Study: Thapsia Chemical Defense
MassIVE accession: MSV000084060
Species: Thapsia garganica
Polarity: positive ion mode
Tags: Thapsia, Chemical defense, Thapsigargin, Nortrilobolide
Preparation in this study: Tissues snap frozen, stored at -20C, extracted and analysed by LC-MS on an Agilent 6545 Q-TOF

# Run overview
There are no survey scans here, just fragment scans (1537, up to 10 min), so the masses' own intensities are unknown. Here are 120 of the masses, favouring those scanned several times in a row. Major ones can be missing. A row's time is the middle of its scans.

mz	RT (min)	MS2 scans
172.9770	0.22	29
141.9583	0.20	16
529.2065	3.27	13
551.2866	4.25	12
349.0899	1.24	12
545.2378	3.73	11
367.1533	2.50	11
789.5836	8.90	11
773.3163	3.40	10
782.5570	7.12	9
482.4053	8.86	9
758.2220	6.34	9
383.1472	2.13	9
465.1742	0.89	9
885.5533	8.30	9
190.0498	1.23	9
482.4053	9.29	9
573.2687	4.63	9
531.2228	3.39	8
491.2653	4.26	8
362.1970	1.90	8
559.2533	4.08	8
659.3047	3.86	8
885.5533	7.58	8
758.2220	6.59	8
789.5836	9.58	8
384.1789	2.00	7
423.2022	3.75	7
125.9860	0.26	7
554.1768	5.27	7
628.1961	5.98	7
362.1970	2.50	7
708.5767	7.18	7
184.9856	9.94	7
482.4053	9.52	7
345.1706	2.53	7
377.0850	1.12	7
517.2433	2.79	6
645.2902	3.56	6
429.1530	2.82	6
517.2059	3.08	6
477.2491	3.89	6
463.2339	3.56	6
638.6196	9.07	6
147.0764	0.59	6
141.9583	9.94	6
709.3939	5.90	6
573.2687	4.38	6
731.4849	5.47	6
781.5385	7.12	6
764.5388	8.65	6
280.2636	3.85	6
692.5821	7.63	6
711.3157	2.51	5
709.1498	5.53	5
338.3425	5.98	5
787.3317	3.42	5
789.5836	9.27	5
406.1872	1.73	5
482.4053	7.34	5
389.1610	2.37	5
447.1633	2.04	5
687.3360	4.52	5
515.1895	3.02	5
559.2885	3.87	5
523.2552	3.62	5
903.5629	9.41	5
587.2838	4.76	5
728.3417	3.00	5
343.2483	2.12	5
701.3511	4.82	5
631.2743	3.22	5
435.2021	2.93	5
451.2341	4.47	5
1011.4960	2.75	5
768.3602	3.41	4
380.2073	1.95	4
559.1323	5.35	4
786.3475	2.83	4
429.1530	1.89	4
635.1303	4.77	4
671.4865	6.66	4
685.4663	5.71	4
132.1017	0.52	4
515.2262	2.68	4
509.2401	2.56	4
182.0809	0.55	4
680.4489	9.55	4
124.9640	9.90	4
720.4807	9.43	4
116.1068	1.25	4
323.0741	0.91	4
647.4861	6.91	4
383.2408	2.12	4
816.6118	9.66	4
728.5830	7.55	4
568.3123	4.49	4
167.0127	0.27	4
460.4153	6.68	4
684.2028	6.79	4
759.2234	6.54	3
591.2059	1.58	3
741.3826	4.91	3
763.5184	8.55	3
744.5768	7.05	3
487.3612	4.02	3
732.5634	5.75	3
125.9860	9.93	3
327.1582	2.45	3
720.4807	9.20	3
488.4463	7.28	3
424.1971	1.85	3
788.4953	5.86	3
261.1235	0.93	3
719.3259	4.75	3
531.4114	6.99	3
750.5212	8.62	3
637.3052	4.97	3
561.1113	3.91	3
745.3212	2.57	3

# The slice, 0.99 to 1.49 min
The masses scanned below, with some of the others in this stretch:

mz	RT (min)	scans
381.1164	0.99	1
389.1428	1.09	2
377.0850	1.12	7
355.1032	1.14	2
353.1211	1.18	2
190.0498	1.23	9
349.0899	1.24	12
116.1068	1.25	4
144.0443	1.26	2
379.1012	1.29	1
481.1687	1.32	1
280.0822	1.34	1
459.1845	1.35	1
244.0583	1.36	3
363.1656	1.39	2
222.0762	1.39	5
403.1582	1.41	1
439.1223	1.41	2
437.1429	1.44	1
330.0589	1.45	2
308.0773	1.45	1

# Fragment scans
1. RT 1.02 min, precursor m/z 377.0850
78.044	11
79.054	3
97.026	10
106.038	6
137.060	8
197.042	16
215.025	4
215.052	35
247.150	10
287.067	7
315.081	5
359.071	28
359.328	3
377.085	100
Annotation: Chlorogenic Acid, O=C(C=Cc1ccc(O)c(O)c1)OC1CC(O)(C(=O)O)CC(O)C1O or a close isomer (C16H18O9, [M+Na]+).
Peaks:
- 79.054 C6H7+
- 97.026 C3H6NaO2+
- 137.060 C8H9O2+
- 197.042 C7H10NaO5+ (C9H8O4 lost)
- 215.052 C7H12NaO6+ (C9H6O3 lost)
- 359.071 C16H16NaO8+ (H2O lost)
- 377.085 precursor
Candidates for C16H18O9 [M+Na]+, with the chance of each:
- Chlorogenic Acid, O=C(C=Cc1ccc(O)c(O)c1)OC1CC(O)(C(=O)O)CC(O)C1O, p=46%
- Cryptochlorogenic acid, O=C(C=Cc1ccc(O)c(O)c1)OC1C(O)CC(O)(C(=O)O)CC1O, p=11%
- O=C(C=Cc1cc(O)cc(O)c1)OC1CC(O)(C(=O)O)CC(O)C1O, p=8%
- CC1OC(O)(C(=O)O)CC(OC(=O)C=Cc2ccc(O)c(O)c2)C1O, p=6%
- O=C(C=Cc1ccc(O)c(O)c1)OC1CC(O)C(C(=O)O)C(O)C1O, p=6%
- something else, p=23%

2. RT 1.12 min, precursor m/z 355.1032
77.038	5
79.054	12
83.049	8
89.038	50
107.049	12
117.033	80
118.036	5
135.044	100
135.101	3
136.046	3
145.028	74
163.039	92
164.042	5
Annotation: Elutes with scan 1, and together they fit one molecule, C16H18O9, as [M+Na]+ there and [M+H]+ here. Level 2: Chlorogenic Acid | C16H18O9 | [M+H]+ | O=C(C=Cc1ccc(O)c(O)c1)OC1CC(O)(C(=O)O)CC(O)C1O Ambiguous: Cryptochlorogenic acid (O=C(C=Cc1ccc(O)c(O)c1)OC1C(O)CC(O)(C(=O)O)CC1O) fits too. Compound class: Organic oxygen compounds / Organooxygen compounds.
Peaks:
- 77.038 C6H5+
- 79.054 C6H7+
- 83.049 C5H7O+
- 89.038 C7H5+
- 107.049 C7H7O+
- 117.033 C8H5O+
- 135.044 C8H7O2+
- 145.028 C9H5O2+
- 163.039 C9H7O3+ (C7H12O6 lost)

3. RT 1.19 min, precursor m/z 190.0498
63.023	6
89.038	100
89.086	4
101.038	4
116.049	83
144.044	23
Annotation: Kynurenic acid, C10H7NO3, [M+H]+, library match (level 2). SMILES O=C(O)c1cc(O)c2ccccc2n1. Class: Organoheterocyclic compounds > Quinolines and derivatives.
Peaks:
- 63.023 C5H3+ (C5H5NO3 lost)
- 89.038 C7H5+ (C3H3NO3 lost)
- 101.038 C8H5+ (C2H3NO3 lost)
- 116.049 C8H6N+ (C2H2O3 lost)
- 144.044 C9H6NO+ (CH2O2 lost)

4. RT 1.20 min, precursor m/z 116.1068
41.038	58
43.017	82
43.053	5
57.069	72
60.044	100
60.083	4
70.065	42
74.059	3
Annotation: Ion formula C6H14NO+; adduct and structure open.
Peaks:
- 41.038 C3H5+ (C3H9NO lost)
- 43.017 C2H3O+ (C4H11N lost)
- 57.069 C4H9+ (C2H5NO lost)
- 60.044 C2H6NO+ (C4H8 lost)
- 70.065 C4H8N+ (C2H6O lost)

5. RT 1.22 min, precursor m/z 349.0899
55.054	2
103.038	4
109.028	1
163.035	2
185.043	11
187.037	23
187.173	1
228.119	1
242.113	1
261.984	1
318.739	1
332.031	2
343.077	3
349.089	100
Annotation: Likely formula C15H18O8 ([M+Na]+, ion C15H18NaO8+).
Peaks:
- 55.054 C4H7+
- 103.038 C4H7O3+
- 109.028 C6H5O2+
- 187.037 C9H8NaO3+ (C6H10O5 lost)
- 349.089 precursor
Candidates for C15H18O8 [M+Na]+, with the chance of each:
- O=C(O)C=Cc1ccccc1OC1OC(CO)C(O)C(O)C1O, p=29%
- something else, p=71%

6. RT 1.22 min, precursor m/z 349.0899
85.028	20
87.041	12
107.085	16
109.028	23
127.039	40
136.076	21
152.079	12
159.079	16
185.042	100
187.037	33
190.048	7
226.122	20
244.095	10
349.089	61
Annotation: Likely formula C15H18O8 ([M+Na]+, ion C15H18NaO8+).
Peaks:
- 85.028 C4H5O2+
- 107.085 C8H11+
- 109.028 C6H5O2+
- 127.039 C6H7O3+
- 159.079 C9H12NaO+ (C6H6O7 lost)
- 185.042 C6H10NaO5+ (C9H8O3 lost)
- 187.037 C9H8NaO3+ (C6H10O5 lost)
- 244.095 C11H16O6+•
- 349.089 precursor

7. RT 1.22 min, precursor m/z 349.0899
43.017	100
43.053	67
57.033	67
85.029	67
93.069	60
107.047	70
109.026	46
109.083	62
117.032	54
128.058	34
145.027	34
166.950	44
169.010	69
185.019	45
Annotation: Likely formula C15H18O8 ([M+Na]+, ion C15H18NaO8+). This scan alone may not settle the call.
Peaks:
- 43.017 C2H3O+
- 43.053 C3H7+
- 57.033 C3H5O+
- 85.029 C4H5O2+
- 93.069 C7H9+
- 107.047 C5H8NaO+
- 109.026 C4H6NaO2+
- 117.032 C6H6NaO+
- 145.027 C7H6NaO2+
- 169.010 C5H6NaO5+ (C10H12O3 lost)
Candidates for C15H18O8 [M+Na]+, with the chance of each:
- O=C(O)C=Cc1ccccc1OC1OC(CO)C(O)C(O)C1O, p=11%
- Coumaroyl Hexoside, O=C(C=Cc1ccc(O)cc1)OC1OC(CO)C(O)C(O)C1O, p=3%
- something else, p=86%

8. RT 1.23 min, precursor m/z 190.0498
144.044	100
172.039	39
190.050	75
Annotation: Likely Kynurenic acid, O=C(O)c1cc(=O)c2ccccc2[nH]1 (C10H7NO3, [M+H]+).
Peaks:
- 144.044 C9H6NO+ (CH2O2 lost)
- 172.039 C10H6NO2+ (H2O lost)
- 190.050 precursor
Candidates for C10H7NO3 [M+H]+, with the chance of each:
- Kynurenic acid, O=C(O)c1cc(=O)c2ccccc2[nH]1, p=78%
- 8-hydroxy-2-quinolinecarboxylic acid, O=C(O)c1ccc2cccc(O)c2n1, p=4%
- something else, p=18%

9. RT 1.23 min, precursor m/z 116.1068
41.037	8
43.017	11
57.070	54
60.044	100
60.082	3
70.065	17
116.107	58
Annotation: Ion formula C6H14NO+; adduct and structure open.
Peaks:
- 41.037 C3H5+ (C3H9NO lost)
- 43.017 C2H3O+ (C4H11N lost)
- 57.070 C4H9+ (C2H5NO lost)
- 60.044 C2H6NO+ (C4H8 lost)
- 70.065 C4H8N+ (C2H6O lost)
- 116.107 precursor

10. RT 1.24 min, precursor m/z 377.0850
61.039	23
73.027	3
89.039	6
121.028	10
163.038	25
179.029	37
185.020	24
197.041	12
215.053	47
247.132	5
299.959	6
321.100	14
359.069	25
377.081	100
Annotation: Tentatively Chlorogenic Acid, O=C(C=Cc1ccc(O)c(O)c1)OC1CC(O)(C(=O)O)CC(O)C1O or a related isomer (C16H18O9, [M+Na]+). This scan alone may not settle the call.
Peaks:
- 89.039 C7H5+
- 121.028 C7H5O2+
- 163.038 C9H7O3+
- 185.020 C9H6NaO3+ (C7H12O6 lost)
- 197.041 C7H10NaO5+ (C9H8O4 lost)
- 215.053 C7H12NaO6+ (C9H6O3 lost)
- 377.081 precursor
Candidates for C16H18O9 [M+Na]+, with the chance of each:
- Chlorogenic Acid, O=C(C=Cc1ccc(O)c(O)c1)OC1CC(O)(C(=O)O)CC(O)C1O, p=22%
- O=C(C=Cc1ccc(O)c(O)c1)OC1CC(O)CC(O)(C(=O)O)C1O, p=6%
- O=C(C=Cc1ccc(O)c(O)c1)OC1CC(O)C(C(=O)O)C(O)C1O, p=5%
- O=C(C=Cc1ccc(O)c(O)c1)OC1CC(O)C(O)C(C(=O)O)C1O, p=3%
- CC1OC(O)(C(=O)O)CC(OC(=O)C=Cc2ccc(O)c(O)c2)C1O, p=3%
- something else, p=61%

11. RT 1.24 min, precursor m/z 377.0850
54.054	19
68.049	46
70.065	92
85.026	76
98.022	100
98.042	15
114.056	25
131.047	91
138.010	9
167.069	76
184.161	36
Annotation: Small ions: 70.065 C4H8N+, 68.049 C4H6N+. Possible markers: 70.065 (proline immonium).

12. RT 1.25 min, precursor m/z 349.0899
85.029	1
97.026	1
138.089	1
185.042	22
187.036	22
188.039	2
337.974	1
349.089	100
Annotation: Likely formula C15H18O8 ([M+Na]+, ion C15H18NaO8+).
Peaks:
- 85.029 C4H5O2+
- 185.042 C6H10NaO5+ (C9H8O3 lost)
- 187.036 C9H8NaO3+ (C6H10O5 lost)
- 349.089 precursor
Candidates for C15H18O8 [M+Na]+, with the chance of each:
- O=C(C=Cc1ccccc1O)OC1OC(CO)C(O)C(O)C1O, p=8%
- O=C(O)C=Cc1ccccc1OC1OC(CO)C(O)C(O)C1O, p=5%
- O=C(O)C=Cc1ccc(OC2OC(CO)C(O)C(O)C2O)cc1, p=5%
- Coumaroyl Hexoside, O=C(C=Cc1ccc(O)cc1)OC1OC(CO)C(O)C(O)C1O, p=5%
- something else, p=77%

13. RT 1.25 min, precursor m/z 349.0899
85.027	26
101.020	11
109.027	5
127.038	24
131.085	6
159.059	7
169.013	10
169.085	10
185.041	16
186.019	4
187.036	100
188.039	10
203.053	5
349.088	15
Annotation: Ion formula probably C15H18NaO8+.
Peaks:
- 85.027 C2H6NaO2+
- 101.020 C2H6NaO3+
- 109.027 C6H5O2+
- 127.038 C6H7O3+
- 131.085 C10H11+
- 169.013 C7H5O5+ (C8H13NaO3 lost)
- 169.085 C9H13O3+ (C6H5NaO5 lost)
- 185.041 C6H10NaO5+ (C9H8O3 lost)
- 187.036 C9H8NaO3+ (C6H10O5 lost)
- 203.053 C6H12NaO6+ (C9H6O2 lost)
- 349.088 precursor

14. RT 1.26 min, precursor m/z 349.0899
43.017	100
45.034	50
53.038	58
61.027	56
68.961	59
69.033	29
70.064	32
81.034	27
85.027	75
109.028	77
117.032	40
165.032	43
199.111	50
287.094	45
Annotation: Small ions: 81.034 C5H5O+, 61.027 C2H5O2+, 45.034 C2H5O+, 43.017 C2H3O+.

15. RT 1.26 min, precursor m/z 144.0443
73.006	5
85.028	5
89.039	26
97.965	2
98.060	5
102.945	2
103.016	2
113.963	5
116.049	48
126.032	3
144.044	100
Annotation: Likely formula C9H5NO ([M+H]+, ion C9H6NO+). This scan alone may not settle the call.
Peaks:
- 89.039 C7H5+ (C2HNO lost)
- 116.049 C8H6N+ (CO lost)
- 144.044 precursor

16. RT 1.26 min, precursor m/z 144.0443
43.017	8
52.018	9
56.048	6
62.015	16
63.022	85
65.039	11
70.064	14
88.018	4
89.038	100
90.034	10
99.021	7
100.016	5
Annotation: Ion formula probably C9H6NO+. Possibly formed in the source.
Peaks:
- 52.018 C3H2N+ (C6H4O lost)
- 63.022 C5H3+ (C4H3NO lost)
- 89.038 C7H5+ (C2HNO lost)
- 90.034 C6H4N+ (C3H2O lost)

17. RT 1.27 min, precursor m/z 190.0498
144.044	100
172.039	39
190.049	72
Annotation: Likely Kynurenic acid, O=C(O)c1cc(=O)c2ccccc2[nH]1 (C10H7NO3, [M+H]+).
Peaks:
- 144.044 C9H6NO+ (CH2O2 lost)
- 172.039 C10H6NO2+ (H2O lost)
- 190.049 precursor
Candidates for C10H7NO3 [M+H]+, with the chance of each:
- Kynurenic acid, O=C(O)c1cc(=O)c2ccccc2[nH]1, p=78%
- 8-hydroxy-2-quinolinecarboxylic acid, O=C(O)c1ccc2cccc(O)c2n1, p=4%
- something else, p=18%

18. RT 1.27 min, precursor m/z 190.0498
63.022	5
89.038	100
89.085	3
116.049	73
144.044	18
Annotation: Putatively Kynurenic acid (C10H7NO3, [M+H]+): c1cccc2c(O)cc(C(=O)O)nc12. Class: Organoheterocyclic compounds / Quinolines and derivatives.
Peaks:
- 63.022 C5H3+ (C5H5NO3 lost)
- 89.038 C7H5+ (C3H3NO3 lost)
- 116.049 C8H6N+ (C2H2O3 lost)
- 144.044 C9H6NO+ (CH2O2 lost)

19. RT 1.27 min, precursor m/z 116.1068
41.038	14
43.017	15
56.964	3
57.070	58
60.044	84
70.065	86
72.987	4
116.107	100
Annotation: Ion formula C6H14NO+; adduct and structure open.
Peaks:
- 41.038 C3H5+ (C3H9NO lost)
- 43.017 C2H3O+ (C4H11N lost)
- 57.070 C4H9+ (C2H5NO lost)
- 60.044 C2H6NO+ (C4H8 lost)
- 70.065 C4H8N+ (C2H6O lost)
- 116.107 precursor

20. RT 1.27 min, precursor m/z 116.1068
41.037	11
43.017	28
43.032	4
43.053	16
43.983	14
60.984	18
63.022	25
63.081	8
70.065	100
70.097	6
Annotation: Ion formula C6H14NO+; adduct and structure open. This scan alone may not settle the call.
Peaks:
- 43.017 C2H3O+ (C4H11N lost)
- 70.065 C4H8N+ (C2H6O lost)

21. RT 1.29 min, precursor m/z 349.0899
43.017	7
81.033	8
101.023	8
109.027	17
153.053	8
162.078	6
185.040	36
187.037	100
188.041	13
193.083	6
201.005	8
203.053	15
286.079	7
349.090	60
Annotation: Likely formula C15H18O8 ([M+Na]+, ion C15H18NaO8+).
Peaks:
- 43.017 C2H3O+
- 81.033 C5H5O+
- 101.023 C4H5O3+
- 153.053 C8H9O3+ (C7H9NaO5 lost)
- 185.040 C6H10NaO5+ (C9H8O3 lost)
- 187.037 C9H8NaO3+ (C6H10O5 lost)
- 193.083 C9H14NaO3+ (C6H4O5 lost)
- 349.090 precursor

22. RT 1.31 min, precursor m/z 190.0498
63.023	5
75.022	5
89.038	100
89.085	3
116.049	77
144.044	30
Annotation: Putatively Kynurenic acid (C10H7NO3, [M+H]+): O=C(O)c1cc(O)c2ccccc2n1. Compound class: Quinolines and derivatives.
Peaks:
- 63.023 C5H3+ (C5H5NO3 lost)
- 89.038 C7H5+ (C3H3NO3 lost)
- 116.049 C8H6N+ (C2H2O3 lost)
- 144.044 C9H6NO+ (CH2O2 lost)

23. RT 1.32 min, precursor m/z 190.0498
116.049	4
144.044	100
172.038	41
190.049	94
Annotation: Likely Kynurenic acid, O=C(O)c1cc(=O)c2ccccc2[nH]1 (C10H7NO3, [M+H]+).
Peaks:
- 144.044 C9H6NO+ (CH2O2 lost)
- 172.038 C10H6NO2+ (H2O lost)
- 190.049 precursor
Candidates for C10H7NO3 [M+H]+, with the chance of each:
- Kynurenic acid, O=C(O)c1cc(=O)c2ccccc2[nH]1, p=78%
- 8-hydroxy-2-quinolinecarboxylic acid, O=C(O)c1ccc2cccc(O)c2n1, p=4%
- something else, p=18%

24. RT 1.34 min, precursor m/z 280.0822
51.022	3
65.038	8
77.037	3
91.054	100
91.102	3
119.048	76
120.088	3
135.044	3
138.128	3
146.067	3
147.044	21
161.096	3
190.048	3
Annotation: Ion formula C13H14NO6+; adduct and structure open. Likely class: Carboxylic acids and derivatives.
Peaks:
- 65.038 C5H5+
- 91.054 C7H7+ (C6H7NO6 lost)
- 119.048 C8H7O+ (C5H7NO5 lost)
- 147.044 C9H7O2+ (C4H7NO4 lost)

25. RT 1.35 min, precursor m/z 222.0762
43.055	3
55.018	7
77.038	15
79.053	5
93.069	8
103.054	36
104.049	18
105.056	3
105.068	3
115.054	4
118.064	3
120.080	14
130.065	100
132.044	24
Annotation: Likely formula C11H11NO4 ([M+H]+, ion C11H12NO4+).
Peaks:
- 55.018 C3H3O+ (C8H9NO3 lost)
- 77.038 C6H5+ (C5H7NO4 lost)
- 93.069 C7H9+ (C4H3NO4 lost)
- 103.054 C8H7+ (C3H5NO4 lost)
- 104.049 C7H6N+ (C4H6O4 lost)
- 120.080 C8H10N+ (C3H2O4 lost)
- 130.065 C9H8N+ (C2H4O4 lost)
- 132.044 C8H6NO+ (C3H6O3 lost)
Candidates for C11H11NO4 [M+H]+, with the chance of each:
- 1,2,3,4-tetrahydroquinoline-2,4-dicarboxylic acid, O=C(O)C1CC(C(=O)O)c2ccccc2N1, p=6%
- O=C(O)C(O)CC1C(=O)Nc2ccccc21 (in silico), p=4%
- something else, p=90%

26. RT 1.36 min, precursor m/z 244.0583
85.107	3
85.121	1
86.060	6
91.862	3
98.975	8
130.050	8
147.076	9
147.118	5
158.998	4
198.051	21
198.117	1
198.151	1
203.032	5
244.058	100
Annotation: Elutes with scan 25, and together they fit one molecule, C11H11NO4, as [M+H]+ there and [M+Na]+ here. The ion is then C11H11NNaO4+.
Peaks:
- 86.060 C4H8NO+ (C7H3NaO3 lost)
- 130.050 C5H8NO3+ (C6H3NaO lost)
- 198.051 C10H9NNaO2+ (CH2O2 lost)
- 244.058 precursor

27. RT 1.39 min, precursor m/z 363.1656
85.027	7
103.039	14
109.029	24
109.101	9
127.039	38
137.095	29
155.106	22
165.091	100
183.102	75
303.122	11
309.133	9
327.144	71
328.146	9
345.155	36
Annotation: Ion formula C16H27O9+; adduct and structure open.
Peaks:
- 85.027 C4H5O2+
- 103.039 C4H7O3+
- 109.029 C6H5O2+
- 109.101 C8H13+
- 127.039 C6H7O3+
- 137.095 C9H13O+
- 155.106 C9H15O2+
- 165.091 C10H13O2+ (C6H14O7 lost)
- 183.102 C10H15O3+ (C6H12O6 lost)
- 309.133 C16H21O6+ (3 H2O lost)
- 327.144 C16H23O7+ (2 H2O lost)
- 345.155 C16H25O8+ (H2O lost)

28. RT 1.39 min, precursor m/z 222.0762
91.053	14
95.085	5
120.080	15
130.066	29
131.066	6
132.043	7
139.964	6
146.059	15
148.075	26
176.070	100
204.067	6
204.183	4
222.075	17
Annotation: Likely formula C11H11NO4 ([M+H]+, ion C11H12NO4+).
Peaks:
- 120.080 C8H10N+ (C3H2O4 lost)
- 132.043 C8H6NO+ (C3H6O3 lost)
- 146.059 C9H8NO+ (C2H4O3 lost)
- 148.075 C9H10NO+ (C2H2O3 lost)
- 176.070 C10H10NO2+ (CH2O2 lost)
- 222.075 precursor
Candidates for C11H11NO4 [M+H]+, with the chance of each:
- 1,2,3,4-tetrahydroisoquinoline-1,3-dicarboxylic acid, O=C(O)C1Cc2ccccc2C(C(=O)O)N1, p=48%
- 2-(oxaldehydoylamino)-3-phenylpropanoic acid, O=CC(=O)NC(Cc1ccccc1)C(=O)O, p=4%
- something else, p=48%

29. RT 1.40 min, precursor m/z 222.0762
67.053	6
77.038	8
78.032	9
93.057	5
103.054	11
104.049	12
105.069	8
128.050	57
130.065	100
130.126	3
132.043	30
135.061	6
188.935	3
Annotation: Likely formula C11H11NO4 ([M+H]+, ion C11H12NO4+).
Peaks:
- 77.038 C6H5+ (C5H7NO4 lost)
- 103.054 C8H7+ (C3H5NO4 lost)
- 104.049 C7H6N+ (C4H6O4 lost)
- 105.069 C8H9+ (C3H3NO4 lost)
- 128.050 C9H6N+ (C2H6O4 lost)
- 130.065 C9H8N+ (C2H4O4 lost)
Candidates for C11H11NO4 [M+H]+, with the chance of each:
- 1,2,3,4-tetrahydroquinoline-2,4-dicarboxylic acid, O=C(O)C1CC(C(=O)O)c2ccccc2N1, p=6%
- O=C(O)C(O)CC1C(=O)Nc2ccccc21 (in silico), p=4%
- something else, p=90%

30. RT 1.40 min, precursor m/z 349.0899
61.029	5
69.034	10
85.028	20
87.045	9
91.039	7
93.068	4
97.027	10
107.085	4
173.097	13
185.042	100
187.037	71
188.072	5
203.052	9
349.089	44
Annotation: Likely formula C15H18O8 ([M+Na]+, ion C15H18NaO8+).
Peaks:
- 61.029 C2H5O2+
- 69.034 C4H5O+
- 85.028 C4H5O2+
- 87.045 C4H7O2+
- 91.039 C3H7O3+
- 107.085 C8H11+
- 173.097 C12H13O+ (C3H5NaO7 lost)
- 185.042 C6H10NaO5+ (C9H8O3 lost)
- 187.037 C9H8NaO3+ (C6H10O5 lost)
- 203.052 C6H12NaO6+ (C9H6O2 lost)
- 349.089 precursor
Candidates for C15H18O8 [M+Na]+, with the chance of each:
- O=C(O)C(=Cc1ccccc1)OC1OC(CO)C(O)C(O)C1O, p=33%
- O=C(O)C=Cc1ccccc1OC1OC(CO)C(O)C(O)C1O, p=6%
- something else, p=61%

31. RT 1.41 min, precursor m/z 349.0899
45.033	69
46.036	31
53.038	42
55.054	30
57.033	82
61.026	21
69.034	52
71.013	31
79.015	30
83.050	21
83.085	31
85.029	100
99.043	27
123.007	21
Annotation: Likely formula C15H18O8 ([M+Na]+, ion C15H18NaO8+). This scan alone may not settle the call.
Peaks:
- 45.033 C2H5O+
- 53.038 C4H5+
- 55.054 C4H7+
- 57.033 C3H5O+
- 69.034 C4H5O+
- 71.013 C3H3O2+
- 79.015 C3H4NaO+
- 83.050 C5H7O+
- 83.085 C6H11+
- 85.029 C4H5O2+
- 99.043 C5H7O2+
Candidates for C15H18O8 [M+Na]+, with the chance of each:
- O=C(O)C=Cc1ccccc1OC1OC(CO)C(O)C(O)C1O, p=9%
- O=C(C=C(O)c1ccccc1)OC1OC(CO)C(O)C(O)C1O, p=4%
- O=C(O)C=Cc1ccc(OC2OC(CO)C(O)C(O)C2O)cc1, p=3%
- something else, p=84%

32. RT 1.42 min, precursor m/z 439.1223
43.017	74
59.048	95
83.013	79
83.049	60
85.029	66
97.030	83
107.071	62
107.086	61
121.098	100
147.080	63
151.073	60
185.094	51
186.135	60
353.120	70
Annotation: Ion formula probably C18H24NaO11+. This scan alone may not settle the call.
Peaks:
- 43.017 C2H3O+
- 59.048 C3H7O+
- 83.013 C4H3O2+
- 83.049 C5H7O+
- 85.029 C4H5O2+
- 107.071 C4H11O3+
- 107.086 C8H11+
- 147.080 C10H11O+
- 151.073 C7H12NaO2+
- 185.094 C11H14NaO+
- 353.120 C15H22NaO8+ (C3H2O3 lost)

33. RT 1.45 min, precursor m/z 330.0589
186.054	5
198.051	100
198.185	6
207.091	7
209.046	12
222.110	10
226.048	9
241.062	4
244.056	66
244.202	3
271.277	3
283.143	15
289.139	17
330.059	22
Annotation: Likely formula C14H13NO7 ([M+Na]+, ion C14H13NNaO7+). Another ion of the same compound would help confirm this.
Peaks:
- 186.054 C11H8NO2+ (C3H5NaO5 lost)
- 198.051 C10H9NNaO2+ (C4H4O5 lost)
- 209.046 C10H9O5+ (C4H4NNaO2 lost)
- 226.048 C11H9NNaO3+ (C3H4O4 lost)
- 244.056 C11H11NNaO4+ (C3H2O3 lost)
- 330.059 precursor

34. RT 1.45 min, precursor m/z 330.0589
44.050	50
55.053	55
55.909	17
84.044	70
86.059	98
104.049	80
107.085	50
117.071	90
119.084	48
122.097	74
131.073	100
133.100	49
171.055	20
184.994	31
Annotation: Likely formula C14H13NO7 ([M+Na]+, ion C14H13NNaO7+). Another ion of the same compound would help confirm this.
Peaks:
- 44.050 C2H6N+
- 55.053 C4H7+
- 84.044 C4H6NO+
- 86.059 C4H8NO+
- 104.049 C7H6N+
- 107.085 C8H11+
- 117.071 C9H9+
- 131.073 C9H9N+•

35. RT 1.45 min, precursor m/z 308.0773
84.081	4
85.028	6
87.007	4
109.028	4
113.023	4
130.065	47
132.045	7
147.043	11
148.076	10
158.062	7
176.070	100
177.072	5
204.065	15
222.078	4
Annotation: Elutes with scan 33, and together they fit one molecule, C14H13NO7, as [M+Na]+ there and [M+H]+ here. So this ion is probably C14H14NO7+.
Peaks:
- 85.028 C4H5O2+
- 113.023 C5H5O3+ (C9H9NO4 lost)
- 130.065 C9H8N+ (C5H6O7 lost)
- 132.045 C8H6NO+ (C6H8O6 lost)
- 148.076 C9H10NO+ (C5H4O6 lost)
- 176.070 C10H10NO2+ (C4H4O5 lost)
- 204.065 C11H10NO3+ (C3H4O4 lost)

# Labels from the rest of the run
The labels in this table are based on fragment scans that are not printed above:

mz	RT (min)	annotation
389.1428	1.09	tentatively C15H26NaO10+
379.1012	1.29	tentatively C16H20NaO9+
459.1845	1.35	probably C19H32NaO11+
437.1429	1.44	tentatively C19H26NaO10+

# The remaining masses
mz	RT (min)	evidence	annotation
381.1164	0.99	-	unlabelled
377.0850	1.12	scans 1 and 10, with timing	probably [M+Na]+ of the molecule that gives 355.1032 (putatively Chlorogenic Acid or an isomer)
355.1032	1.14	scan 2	putatively Chlorogenic Acid or an isomer, C16H18O9 [M+H]+
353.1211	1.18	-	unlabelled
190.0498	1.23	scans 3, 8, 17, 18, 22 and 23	putatively Kynurenic acid, C10H7NO3 [M+H]+
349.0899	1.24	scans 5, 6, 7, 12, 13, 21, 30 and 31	probably C15H18O8 [M+Na]+
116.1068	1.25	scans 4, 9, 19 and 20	C6H14NO+
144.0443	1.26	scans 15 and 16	probably C9H5NO [M+H]+
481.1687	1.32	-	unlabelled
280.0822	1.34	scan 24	C13H14NO6+
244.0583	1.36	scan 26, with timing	probably [M+Na]+ of the molecule that gives 222.0762 (C11H11NO4)
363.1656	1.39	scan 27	C16H27O9+
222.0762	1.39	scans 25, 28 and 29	probably C11H11NO4 [M+H]+
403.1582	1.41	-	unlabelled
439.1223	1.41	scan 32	tentatively C18H24NaO11+
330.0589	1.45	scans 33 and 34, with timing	probably [M+Na]+ of the molecule that gives 308.0773 (C14H13NO7)
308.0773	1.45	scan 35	probably C14H13NO7 [M+H]+

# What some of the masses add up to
- At 1.14 min, 2 masses probably come from one molecule, putatively Chlorogenic Acid or an isomer (C16H18O9): 355.1032 [M+H]+ and 377.0850 [M+Na]+.
- At 1.39 min, 2 masses probably come from one molecule, C11H11NO4: 222.0762 [M+H]+ and 244.0583 [M+Na]+.
- At 1.45 min, 2 masses probably come from one molecule, C14H13NO7: 308.0773 [M+H]+ and 330.0589 [M+Na]+.